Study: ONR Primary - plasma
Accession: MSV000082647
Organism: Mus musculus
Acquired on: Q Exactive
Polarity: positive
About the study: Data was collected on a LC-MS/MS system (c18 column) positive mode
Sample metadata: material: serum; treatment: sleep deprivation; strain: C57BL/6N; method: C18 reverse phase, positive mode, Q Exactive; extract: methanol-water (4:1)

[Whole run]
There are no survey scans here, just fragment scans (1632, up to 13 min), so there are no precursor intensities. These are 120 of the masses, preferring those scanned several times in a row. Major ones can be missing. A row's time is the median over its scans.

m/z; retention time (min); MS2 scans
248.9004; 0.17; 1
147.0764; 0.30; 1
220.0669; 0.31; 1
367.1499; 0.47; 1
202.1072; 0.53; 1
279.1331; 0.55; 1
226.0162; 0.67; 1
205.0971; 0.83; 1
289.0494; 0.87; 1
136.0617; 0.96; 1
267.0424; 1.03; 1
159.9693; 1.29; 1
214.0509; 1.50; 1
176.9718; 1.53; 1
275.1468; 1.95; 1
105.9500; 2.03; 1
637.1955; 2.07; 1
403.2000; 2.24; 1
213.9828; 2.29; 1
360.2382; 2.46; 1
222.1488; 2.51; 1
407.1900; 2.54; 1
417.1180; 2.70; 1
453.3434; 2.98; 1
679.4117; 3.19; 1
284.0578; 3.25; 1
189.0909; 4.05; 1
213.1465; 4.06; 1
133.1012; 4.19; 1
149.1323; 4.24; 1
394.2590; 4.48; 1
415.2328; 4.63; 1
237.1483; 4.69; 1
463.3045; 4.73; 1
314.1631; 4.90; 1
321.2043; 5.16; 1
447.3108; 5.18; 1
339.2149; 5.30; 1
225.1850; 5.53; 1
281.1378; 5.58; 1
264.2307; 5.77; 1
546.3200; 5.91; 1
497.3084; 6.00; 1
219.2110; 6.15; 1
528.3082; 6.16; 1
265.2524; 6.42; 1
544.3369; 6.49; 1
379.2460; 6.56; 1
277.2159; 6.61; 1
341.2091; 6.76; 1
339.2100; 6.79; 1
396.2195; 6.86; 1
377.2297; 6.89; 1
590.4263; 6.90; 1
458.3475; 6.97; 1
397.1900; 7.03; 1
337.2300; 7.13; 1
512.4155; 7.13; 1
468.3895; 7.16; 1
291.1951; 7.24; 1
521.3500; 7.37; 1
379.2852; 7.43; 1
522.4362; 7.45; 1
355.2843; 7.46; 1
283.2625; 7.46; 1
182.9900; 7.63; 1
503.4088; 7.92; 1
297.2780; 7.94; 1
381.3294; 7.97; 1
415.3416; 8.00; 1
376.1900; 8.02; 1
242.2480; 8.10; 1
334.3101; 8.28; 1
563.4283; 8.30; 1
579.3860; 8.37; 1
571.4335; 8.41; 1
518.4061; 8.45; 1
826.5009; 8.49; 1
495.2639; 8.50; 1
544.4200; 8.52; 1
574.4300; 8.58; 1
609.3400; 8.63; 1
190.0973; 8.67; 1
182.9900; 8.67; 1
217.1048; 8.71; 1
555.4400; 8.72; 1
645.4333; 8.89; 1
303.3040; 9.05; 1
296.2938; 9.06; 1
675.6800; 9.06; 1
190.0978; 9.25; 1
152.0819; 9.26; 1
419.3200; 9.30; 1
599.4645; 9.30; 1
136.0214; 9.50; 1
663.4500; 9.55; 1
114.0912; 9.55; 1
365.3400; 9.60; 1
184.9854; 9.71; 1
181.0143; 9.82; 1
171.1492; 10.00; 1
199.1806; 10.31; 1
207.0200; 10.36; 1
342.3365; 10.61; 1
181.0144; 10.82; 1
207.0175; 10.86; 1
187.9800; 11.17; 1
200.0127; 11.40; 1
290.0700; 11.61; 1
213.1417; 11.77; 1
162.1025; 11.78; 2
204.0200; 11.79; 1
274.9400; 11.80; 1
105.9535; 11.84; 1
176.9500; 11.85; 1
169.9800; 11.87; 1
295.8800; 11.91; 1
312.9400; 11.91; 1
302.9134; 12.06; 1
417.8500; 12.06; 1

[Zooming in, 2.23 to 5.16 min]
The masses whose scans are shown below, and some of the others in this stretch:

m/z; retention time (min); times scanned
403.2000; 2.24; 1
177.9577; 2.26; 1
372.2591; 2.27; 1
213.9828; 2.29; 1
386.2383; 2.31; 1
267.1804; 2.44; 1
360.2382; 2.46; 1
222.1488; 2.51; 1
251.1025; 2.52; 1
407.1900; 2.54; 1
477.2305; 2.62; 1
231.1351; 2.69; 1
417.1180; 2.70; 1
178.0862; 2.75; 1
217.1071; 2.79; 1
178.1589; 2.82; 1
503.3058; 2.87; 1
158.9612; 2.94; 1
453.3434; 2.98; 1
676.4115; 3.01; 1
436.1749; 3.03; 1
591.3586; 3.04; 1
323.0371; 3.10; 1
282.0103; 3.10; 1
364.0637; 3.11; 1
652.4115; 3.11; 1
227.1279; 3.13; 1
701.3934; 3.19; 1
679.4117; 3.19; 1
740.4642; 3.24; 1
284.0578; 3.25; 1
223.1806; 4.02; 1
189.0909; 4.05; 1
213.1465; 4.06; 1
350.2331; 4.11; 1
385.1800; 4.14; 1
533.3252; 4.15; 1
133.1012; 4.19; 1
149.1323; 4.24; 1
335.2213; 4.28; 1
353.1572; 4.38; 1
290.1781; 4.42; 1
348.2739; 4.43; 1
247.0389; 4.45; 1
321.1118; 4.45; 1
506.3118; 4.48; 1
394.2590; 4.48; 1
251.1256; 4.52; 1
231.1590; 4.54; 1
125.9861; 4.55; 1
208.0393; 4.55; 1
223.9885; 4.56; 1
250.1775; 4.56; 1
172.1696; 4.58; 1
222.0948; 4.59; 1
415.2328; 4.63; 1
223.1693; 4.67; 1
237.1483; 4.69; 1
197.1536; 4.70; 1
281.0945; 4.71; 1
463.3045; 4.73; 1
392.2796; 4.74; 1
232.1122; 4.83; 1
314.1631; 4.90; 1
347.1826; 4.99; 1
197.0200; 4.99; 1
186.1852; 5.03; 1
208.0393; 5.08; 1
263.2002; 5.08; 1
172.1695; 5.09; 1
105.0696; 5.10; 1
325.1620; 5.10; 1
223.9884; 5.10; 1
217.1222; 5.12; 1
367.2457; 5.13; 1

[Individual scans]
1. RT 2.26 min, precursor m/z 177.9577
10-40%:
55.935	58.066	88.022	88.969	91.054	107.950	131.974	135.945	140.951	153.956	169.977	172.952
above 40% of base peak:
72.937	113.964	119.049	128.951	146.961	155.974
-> Reads as inorganic or metal-containing ion.

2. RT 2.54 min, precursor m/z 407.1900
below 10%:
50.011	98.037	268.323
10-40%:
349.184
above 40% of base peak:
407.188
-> Ion formula probably C16H32NaO10+. A better scan would help confirm this.
Fragment ions: 349.184 = C14H30NaO8+ (loss of C2H2O2); 407.188 = precursor

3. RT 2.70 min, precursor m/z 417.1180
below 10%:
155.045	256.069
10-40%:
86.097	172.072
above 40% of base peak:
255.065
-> Neutral losses: C6H10O5 to 255.065. Small ions: 172.072 C6H10N3O3+, 155.045 C6H7N2O3+, 86.097 C5H12N+. Possible markers: 86.097 (leucine or isoleucine immonium). Ranked ion formulas (unconfirmed): C14H21N6O7S+, score 0.30.

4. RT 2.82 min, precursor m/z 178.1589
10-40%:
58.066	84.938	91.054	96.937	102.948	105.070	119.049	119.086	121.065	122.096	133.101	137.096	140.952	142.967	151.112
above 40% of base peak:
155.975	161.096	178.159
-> Ion formula probably C12H20N+. Much of the strong signal is not assigned to this ion.

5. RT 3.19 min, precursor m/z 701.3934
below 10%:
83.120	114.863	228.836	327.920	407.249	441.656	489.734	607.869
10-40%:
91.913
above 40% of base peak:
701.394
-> Ion formula C30H62NaO16+; adduct and structure open. This ion alone may not settle the call.

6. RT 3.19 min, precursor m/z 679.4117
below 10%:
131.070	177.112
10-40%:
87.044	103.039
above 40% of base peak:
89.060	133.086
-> [M+H]+ of C30H62O16, probably HO-PEG15-OH, OCCOCCOCCOCCOCCOCCOCCOCCOCCOCCOCCOCCOCCOCCOCCO. Likely class: Organooxygen compounds.
Fragment ions: 87.044 = C4H7O2+; 89.060 = C4H9O2+ (piece *CCOCCO); 103.039 = C4H7O3+; 133.086 = C6H13O3+ (piece *CCOCCOCCO); 177.112 = C8H17O4+ (piece *CCOCCOCCOCCO)
Structure candidates for C30H62O16 [M+H]+, most likely first: HO-PEG15-OH, OCCOCCOCCOCCOCCOCCOCCOCCOCCOCCOCCOCCOCCOCCOCCO, p=0.86; none of these, p=0.14

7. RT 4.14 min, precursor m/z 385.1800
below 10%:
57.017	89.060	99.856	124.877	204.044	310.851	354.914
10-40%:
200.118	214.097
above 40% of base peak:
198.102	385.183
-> Small ions: 89.060 C4H9O2+.

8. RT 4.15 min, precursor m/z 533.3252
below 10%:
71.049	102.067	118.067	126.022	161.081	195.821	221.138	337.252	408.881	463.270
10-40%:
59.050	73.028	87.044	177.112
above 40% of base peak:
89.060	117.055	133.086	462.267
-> Likely formula C26H45NO7S ([M+NH4]+, ion C26H49N2O7S+). Likely class: Steroids and steroid derivatives.
Fragment ions: 59.050 = C3H7O+; 71.049 = C4H7O+; 73.028 = C3H5O2+; 87.044 = C4H7O2+; 117.055 = C5H9O3+; 126.022 = C2H8NO3S+; 161.081 = C7H13O4+; 462.267 = C26H40NO4S+
Structure candidates for C26H45NO7S [M+NH4]+, most likely first: CC(CCC(=O)NCCS(=O)(=O)O)C1CCC2C3(O)CCC4CC(O)CCC4(C)C3CC(O)C12C, p=0.20; Taurocholic acid, CC(CCC(=O)NCCS(=O)(=O)O)C1CCC2C3C(O)CC4CC(O)CCC4(C)C3CC(O)C12C, p=0.19; CC1CC(O)CC2CC(O)C3C(CC(O)C4(C)C(C(C)CCC(=O)NCCS(=O)(=O)O)CCC34)C12, p=0.09; CC(CCC(=O)NCCS(=O)(=O)O)C1CCC2C3CC(O)C4CC(O)CCC4(C)C3CC(O)C12C, p=0.08; taurohyocholic acid, CC(CCC(=O)NCCS(=O)(=O)O)C1CCC2C3C(O)C(O)C4CC(O)CCC4(C)C3CCC12C, p=0.06; none of these, p=0.38

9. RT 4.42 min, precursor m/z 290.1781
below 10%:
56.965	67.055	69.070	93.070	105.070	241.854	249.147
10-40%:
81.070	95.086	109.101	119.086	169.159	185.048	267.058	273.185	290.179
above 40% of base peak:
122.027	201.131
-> Likely formula C14H27NO3S ([M+H]+, ion C14H28NO3S+). Likely class: Carboxylic acids and derivatives.
Fragment ions: 67.055 = C5H7+; 69.070 = C5H9+; 81.070 = C6H9+; 93.070 = C7H9+; 95.086 = C7H11+; 105.070 = C8H9+; 109.101 = C8H13+; 119.086 = C9H11+; 122.027 = C3H8NO2S+; 169.159 = C11H21O+; 201.131 = C11H21OS+ (loss of C3H7NO2); 290.179 = precursor

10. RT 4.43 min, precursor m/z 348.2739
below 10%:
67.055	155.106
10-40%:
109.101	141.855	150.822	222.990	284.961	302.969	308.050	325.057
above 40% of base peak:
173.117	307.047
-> Ion formula probably C18H38NO5+. The call may need more than this one scan. Much of the strong signal is not assigned to this ion.

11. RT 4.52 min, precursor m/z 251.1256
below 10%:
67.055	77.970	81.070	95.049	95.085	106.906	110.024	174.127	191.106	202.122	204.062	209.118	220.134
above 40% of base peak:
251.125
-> Ion formula C12H20NaO4+; adduct and structure open. A better scan would help confirm this.

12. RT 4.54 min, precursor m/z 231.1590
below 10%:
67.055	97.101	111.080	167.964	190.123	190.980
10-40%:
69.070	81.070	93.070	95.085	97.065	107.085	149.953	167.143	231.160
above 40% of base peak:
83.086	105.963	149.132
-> [M+H]+ of C12H22O4; a weak lead is Dodecanedioic acid, O=C(O)CCCCCCCCCCC(=O)O or something close to it. Likely class: Fatty Acyls.
Fragment ions: 67.055 = C5H7+; 69.070 = C5H9+; 81.070 = C6H9+; 83.086 = C6H11+; 93.070 = C7H9+; 95.085 = C7H11+; 97.065 = C6H9O+; 97.101 = C7H13+; 107.085 = C8H11+; 111.080 = C7H11O+; 149.132 = C11H17+; 167.143 = C11H19O+ (loss of CH2O2 + H2O); 231.160 = precursor

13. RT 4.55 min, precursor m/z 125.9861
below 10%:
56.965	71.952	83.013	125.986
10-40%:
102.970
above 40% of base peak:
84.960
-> Probably not a sample metabolite as such: calcium adduct ion, CaC3H4NO2+.

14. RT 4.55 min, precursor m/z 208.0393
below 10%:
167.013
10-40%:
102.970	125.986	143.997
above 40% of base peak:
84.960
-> Probably not a sample metabolite as such: calcium adduct ion, CaC7H10N3O2+.

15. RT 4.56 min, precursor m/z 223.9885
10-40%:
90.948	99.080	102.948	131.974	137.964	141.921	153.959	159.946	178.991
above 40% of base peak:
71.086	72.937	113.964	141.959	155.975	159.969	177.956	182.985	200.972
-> Reads as inorganic or metal-containing ion.

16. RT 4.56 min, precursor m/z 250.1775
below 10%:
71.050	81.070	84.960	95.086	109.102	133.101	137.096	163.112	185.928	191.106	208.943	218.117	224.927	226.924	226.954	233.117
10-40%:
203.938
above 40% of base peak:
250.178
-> Ion formula C13H25NNaO2+; adduct and structure open. This ion alone may not settle the call.

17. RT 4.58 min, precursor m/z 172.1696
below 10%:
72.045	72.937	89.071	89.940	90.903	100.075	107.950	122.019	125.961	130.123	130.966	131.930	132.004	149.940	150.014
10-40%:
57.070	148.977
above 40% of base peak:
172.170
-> Tentatively N,N-Dimethyloctanamide, CCCCCCCC(=O)N(C)C (C10H21NO, [M+H]+).

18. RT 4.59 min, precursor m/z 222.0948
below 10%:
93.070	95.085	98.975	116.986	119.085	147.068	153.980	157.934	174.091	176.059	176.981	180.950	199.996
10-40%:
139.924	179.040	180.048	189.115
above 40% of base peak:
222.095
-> Ion formula probably C12H16NOS+. The call may need more than this one scan.
Fragment ions: 93.070 = C7H9+; 95.085 = C7H11+; 119.085 = C9H11+; 147.068 = C9H9NO+•; 174.091 = C11H12NO+ (loss of CH4S); 179.040 = C9H9NOS+•; 180.048 = C9H10NOS+ (loss of C3H6); 189.115 = C12H15NO+•; 222.095 = precursor

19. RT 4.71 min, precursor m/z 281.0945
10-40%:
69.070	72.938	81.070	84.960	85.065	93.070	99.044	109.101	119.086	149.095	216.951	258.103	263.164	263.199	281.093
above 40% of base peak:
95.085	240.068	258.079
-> Small ions: 119.086 C9H11+, 109.101 C8H13+, 99.044 C5H7O2+, 95.085 C7H11+, 93.070 C7H9+, 85.065 C5H9O+, 81.070 C6H9+, 69.070 C5H9+.

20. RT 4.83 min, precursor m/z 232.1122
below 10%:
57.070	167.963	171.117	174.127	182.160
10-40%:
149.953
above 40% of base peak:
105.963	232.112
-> Small ions: 57.070 C4H9+.

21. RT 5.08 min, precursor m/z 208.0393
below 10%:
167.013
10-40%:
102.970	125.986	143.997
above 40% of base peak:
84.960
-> Probably not a sample metabolite as such: calcium adduct ion, CaC7H10N3O2+.

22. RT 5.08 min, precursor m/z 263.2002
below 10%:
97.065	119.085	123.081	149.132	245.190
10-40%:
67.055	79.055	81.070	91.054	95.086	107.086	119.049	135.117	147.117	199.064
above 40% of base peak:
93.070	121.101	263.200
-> Tentatively the lipid FA 17:3;O (C17H28O3, [M+H-H2O]+).
Fragment ions: 67.055 = C5H7+; 79.055 = C6H7+; 81.070 = C6H9+; 91.054 = C7H7+; 93.070 = C7H9+; 95.086 = C7H11+; 97.065 = C6H9O+; 107.086 = C8H11+; 119.049 = C8H7O+; 119.085 = C9H11+; 121.101 = C9H13+; 123.081 = C8H11O+; 135.117 = C10H15+; 147.117 = C11H15+; 149.132 = C11H17+; 245.190 = C17H25O+ (loss of H2O); 263.200 = precursor

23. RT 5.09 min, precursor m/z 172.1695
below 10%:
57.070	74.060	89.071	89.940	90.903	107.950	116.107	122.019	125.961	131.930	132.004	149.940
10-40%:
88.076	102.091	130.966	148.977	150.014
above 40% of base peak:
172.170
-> Likely formula C10H21NO ([M+H]+, ion C10H22NO+).

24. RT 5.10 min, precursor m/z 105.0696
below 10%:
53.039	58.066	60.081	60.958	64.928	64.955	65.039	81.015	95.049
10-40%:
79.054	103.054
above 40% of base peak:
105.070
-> Ion formula C8H9+; adduct and structure open.

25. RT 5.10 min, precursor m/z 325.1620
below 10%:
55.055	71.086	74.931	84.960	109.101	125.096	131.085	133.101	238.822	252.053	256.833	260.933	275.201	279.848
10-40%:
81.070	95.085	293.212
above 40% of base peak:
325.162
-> Ion formula probably C15H26NaO6+.

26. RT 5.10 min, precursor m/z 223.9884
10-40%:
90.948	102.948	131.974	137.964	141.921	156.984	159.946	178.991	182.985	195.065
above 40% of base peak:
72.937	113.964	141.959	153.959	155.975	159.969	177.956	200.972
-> Reads as inorganic or metal-containing ion.

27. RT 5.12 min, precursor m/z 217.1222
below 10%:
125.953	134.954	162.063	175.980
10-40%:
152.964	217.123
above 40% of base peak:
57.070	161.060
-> Ion formula probably C14H17O2+.
Fragment ions: 57.070 = C4H9+; 161.060 = C10H9O2+ (loss of C4H8); 217.123 = precursor

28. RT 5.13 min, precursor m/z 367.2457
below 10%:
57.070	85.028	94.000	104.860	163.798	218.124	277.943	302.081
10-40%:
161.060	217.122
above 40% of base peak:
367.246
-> Ion formula probably C19H36NaO5+. This ion alone may not settle the call.

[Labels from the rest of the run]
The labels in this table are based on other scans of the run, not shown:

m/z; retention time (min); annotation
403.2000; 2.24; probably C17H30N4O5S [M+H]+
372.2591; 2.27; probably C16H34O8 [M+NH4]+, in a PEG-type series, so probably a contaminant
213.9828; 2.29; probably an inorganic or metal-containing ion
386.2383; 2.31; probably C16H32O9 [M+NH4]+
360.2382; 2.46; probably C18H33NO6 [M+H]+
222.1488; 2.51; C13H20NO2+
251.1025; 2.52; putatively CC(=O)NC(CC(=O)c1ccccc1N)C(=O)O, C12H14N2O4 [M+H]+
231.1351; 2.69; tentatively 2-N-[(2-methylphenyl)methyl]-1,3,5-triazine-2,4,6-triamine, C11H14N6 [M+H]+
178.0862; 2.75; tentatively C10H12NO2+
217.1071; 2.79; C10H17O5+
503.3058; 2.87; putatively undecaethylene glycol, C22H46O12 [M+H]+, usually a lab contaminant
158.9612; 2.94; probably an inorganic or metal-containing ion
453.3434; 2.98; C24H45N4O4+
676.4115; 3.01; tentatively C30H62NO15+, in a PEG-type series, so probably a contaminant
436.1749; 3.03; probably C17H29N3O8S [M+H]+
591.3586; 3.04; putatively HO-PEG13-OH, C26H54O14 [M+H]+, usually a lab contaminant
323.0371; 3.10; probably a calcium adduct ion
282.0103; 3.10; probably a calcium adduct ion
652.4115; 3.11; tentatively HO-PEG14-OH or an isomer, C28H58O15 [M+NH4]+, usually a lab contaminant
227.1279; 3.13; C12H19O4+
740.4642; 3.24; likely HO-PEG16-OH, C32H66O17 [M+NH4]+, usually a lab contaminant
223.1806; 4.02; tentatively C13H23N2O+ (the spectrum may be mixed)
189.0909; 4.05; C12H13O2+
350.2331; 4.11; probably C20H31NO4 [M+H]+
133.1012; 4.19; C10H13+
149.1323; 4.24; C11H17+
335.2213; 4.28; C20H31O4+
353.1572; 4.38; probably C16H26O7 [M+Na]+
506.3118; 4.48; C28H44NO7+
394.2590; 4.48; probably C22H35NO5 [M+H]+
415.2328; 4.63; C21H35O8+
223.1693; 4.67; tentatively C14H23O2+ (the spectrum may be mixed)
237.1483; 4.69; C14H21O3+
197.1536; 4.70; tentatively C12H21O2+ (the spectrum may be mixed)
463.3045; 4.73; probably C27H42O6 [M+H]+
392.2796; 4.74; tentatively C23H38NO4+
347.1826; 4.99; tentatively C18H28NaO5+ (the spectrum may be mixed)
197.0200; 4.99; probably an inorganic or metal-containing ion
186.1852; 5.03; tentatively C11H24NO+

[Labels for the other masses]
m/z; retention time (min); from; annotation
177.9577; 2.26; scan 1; probably an inorganic or metal-containing ion
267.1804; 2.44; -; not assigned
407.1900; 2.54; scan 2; tentatively C16H32NaO10+
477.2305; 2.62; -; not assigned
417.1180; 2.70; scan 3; not assigned
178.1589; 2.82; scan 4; tentatively C12H20N+ (the spectrum may be mixed)
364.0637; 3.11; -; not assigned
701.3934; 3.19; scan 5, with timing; probably [M+Na]+ of the molecule that gives 679.4117 (likely HO-PEG15-OH), usually a lab contaminant
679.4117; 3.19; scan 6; likely HO-PEG15-OH, C30H62O16 [M+H]+, usually a lab contaminant
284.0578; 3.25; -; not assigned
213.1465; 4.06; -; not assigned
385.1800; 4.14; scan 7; not assigned
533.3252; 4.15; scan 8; probably C26H45NO7S [M+NH4]+
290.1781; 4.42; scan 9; probably C14H27NO3S [M+H]+
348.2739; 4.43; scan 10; tentatively C18H38NO5+ (the spectrum may be mixed)
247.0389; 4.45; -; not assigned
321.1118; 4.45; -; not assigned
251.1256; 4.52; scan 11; probably C12H20NaO4+
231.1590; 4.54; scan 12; tentatively Dodecanedioic acid or an isomer, C12H22O4 [M+H]+
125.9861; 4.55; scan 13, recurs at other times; probably a calcium adduct ion (perhaps background, or a peak's tail)
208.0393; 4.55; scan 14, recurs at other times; probably a calcium adduct ion (perhaps background, or a peak's tail)
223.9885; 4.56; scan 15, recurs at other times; probably an inorganic or metal-containing ion (perhaps background, or a peak's tail)
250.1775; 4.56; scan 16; probably C13H25NNaO2+
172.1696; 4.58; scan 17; tentatively N,N-Dimethyloctanamide, C10H21NO [M+H]+, usually a lab contaminant
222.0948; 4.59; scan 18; tentatively C12H16NOS+
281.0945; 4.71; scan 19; not assigned
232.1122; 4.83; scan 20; not assigned
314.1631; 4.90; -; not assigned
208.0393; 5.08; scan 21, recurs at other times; probably a calcium adduct ion (perhaps background, or a peak's tail)
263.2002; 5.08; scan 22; tentatively FA 17:3;O, C17H28O3 [M+H-H2O]+
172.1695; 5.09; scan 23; probably C10H21NO [M+H]+
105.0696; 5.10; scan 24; probably C8H9+
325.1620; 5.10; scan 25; tentatively C15H26NaO6+
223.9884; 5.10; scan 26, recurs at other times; probably an inorganic or metal-containing ion (perhaps background, or a peak's tail)
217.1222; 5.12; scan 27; tentatively C14H17O2+
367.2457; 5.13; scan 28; tentatively C19H36NaO5+

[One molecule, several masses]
- At 3.19 min, 2 masses probably come from one molecule, likely HO-PEG15-OH (C30H62O16), usually a lab contaminant: 679.4117 [M+H]+ and 701.3934 [M+Na]+.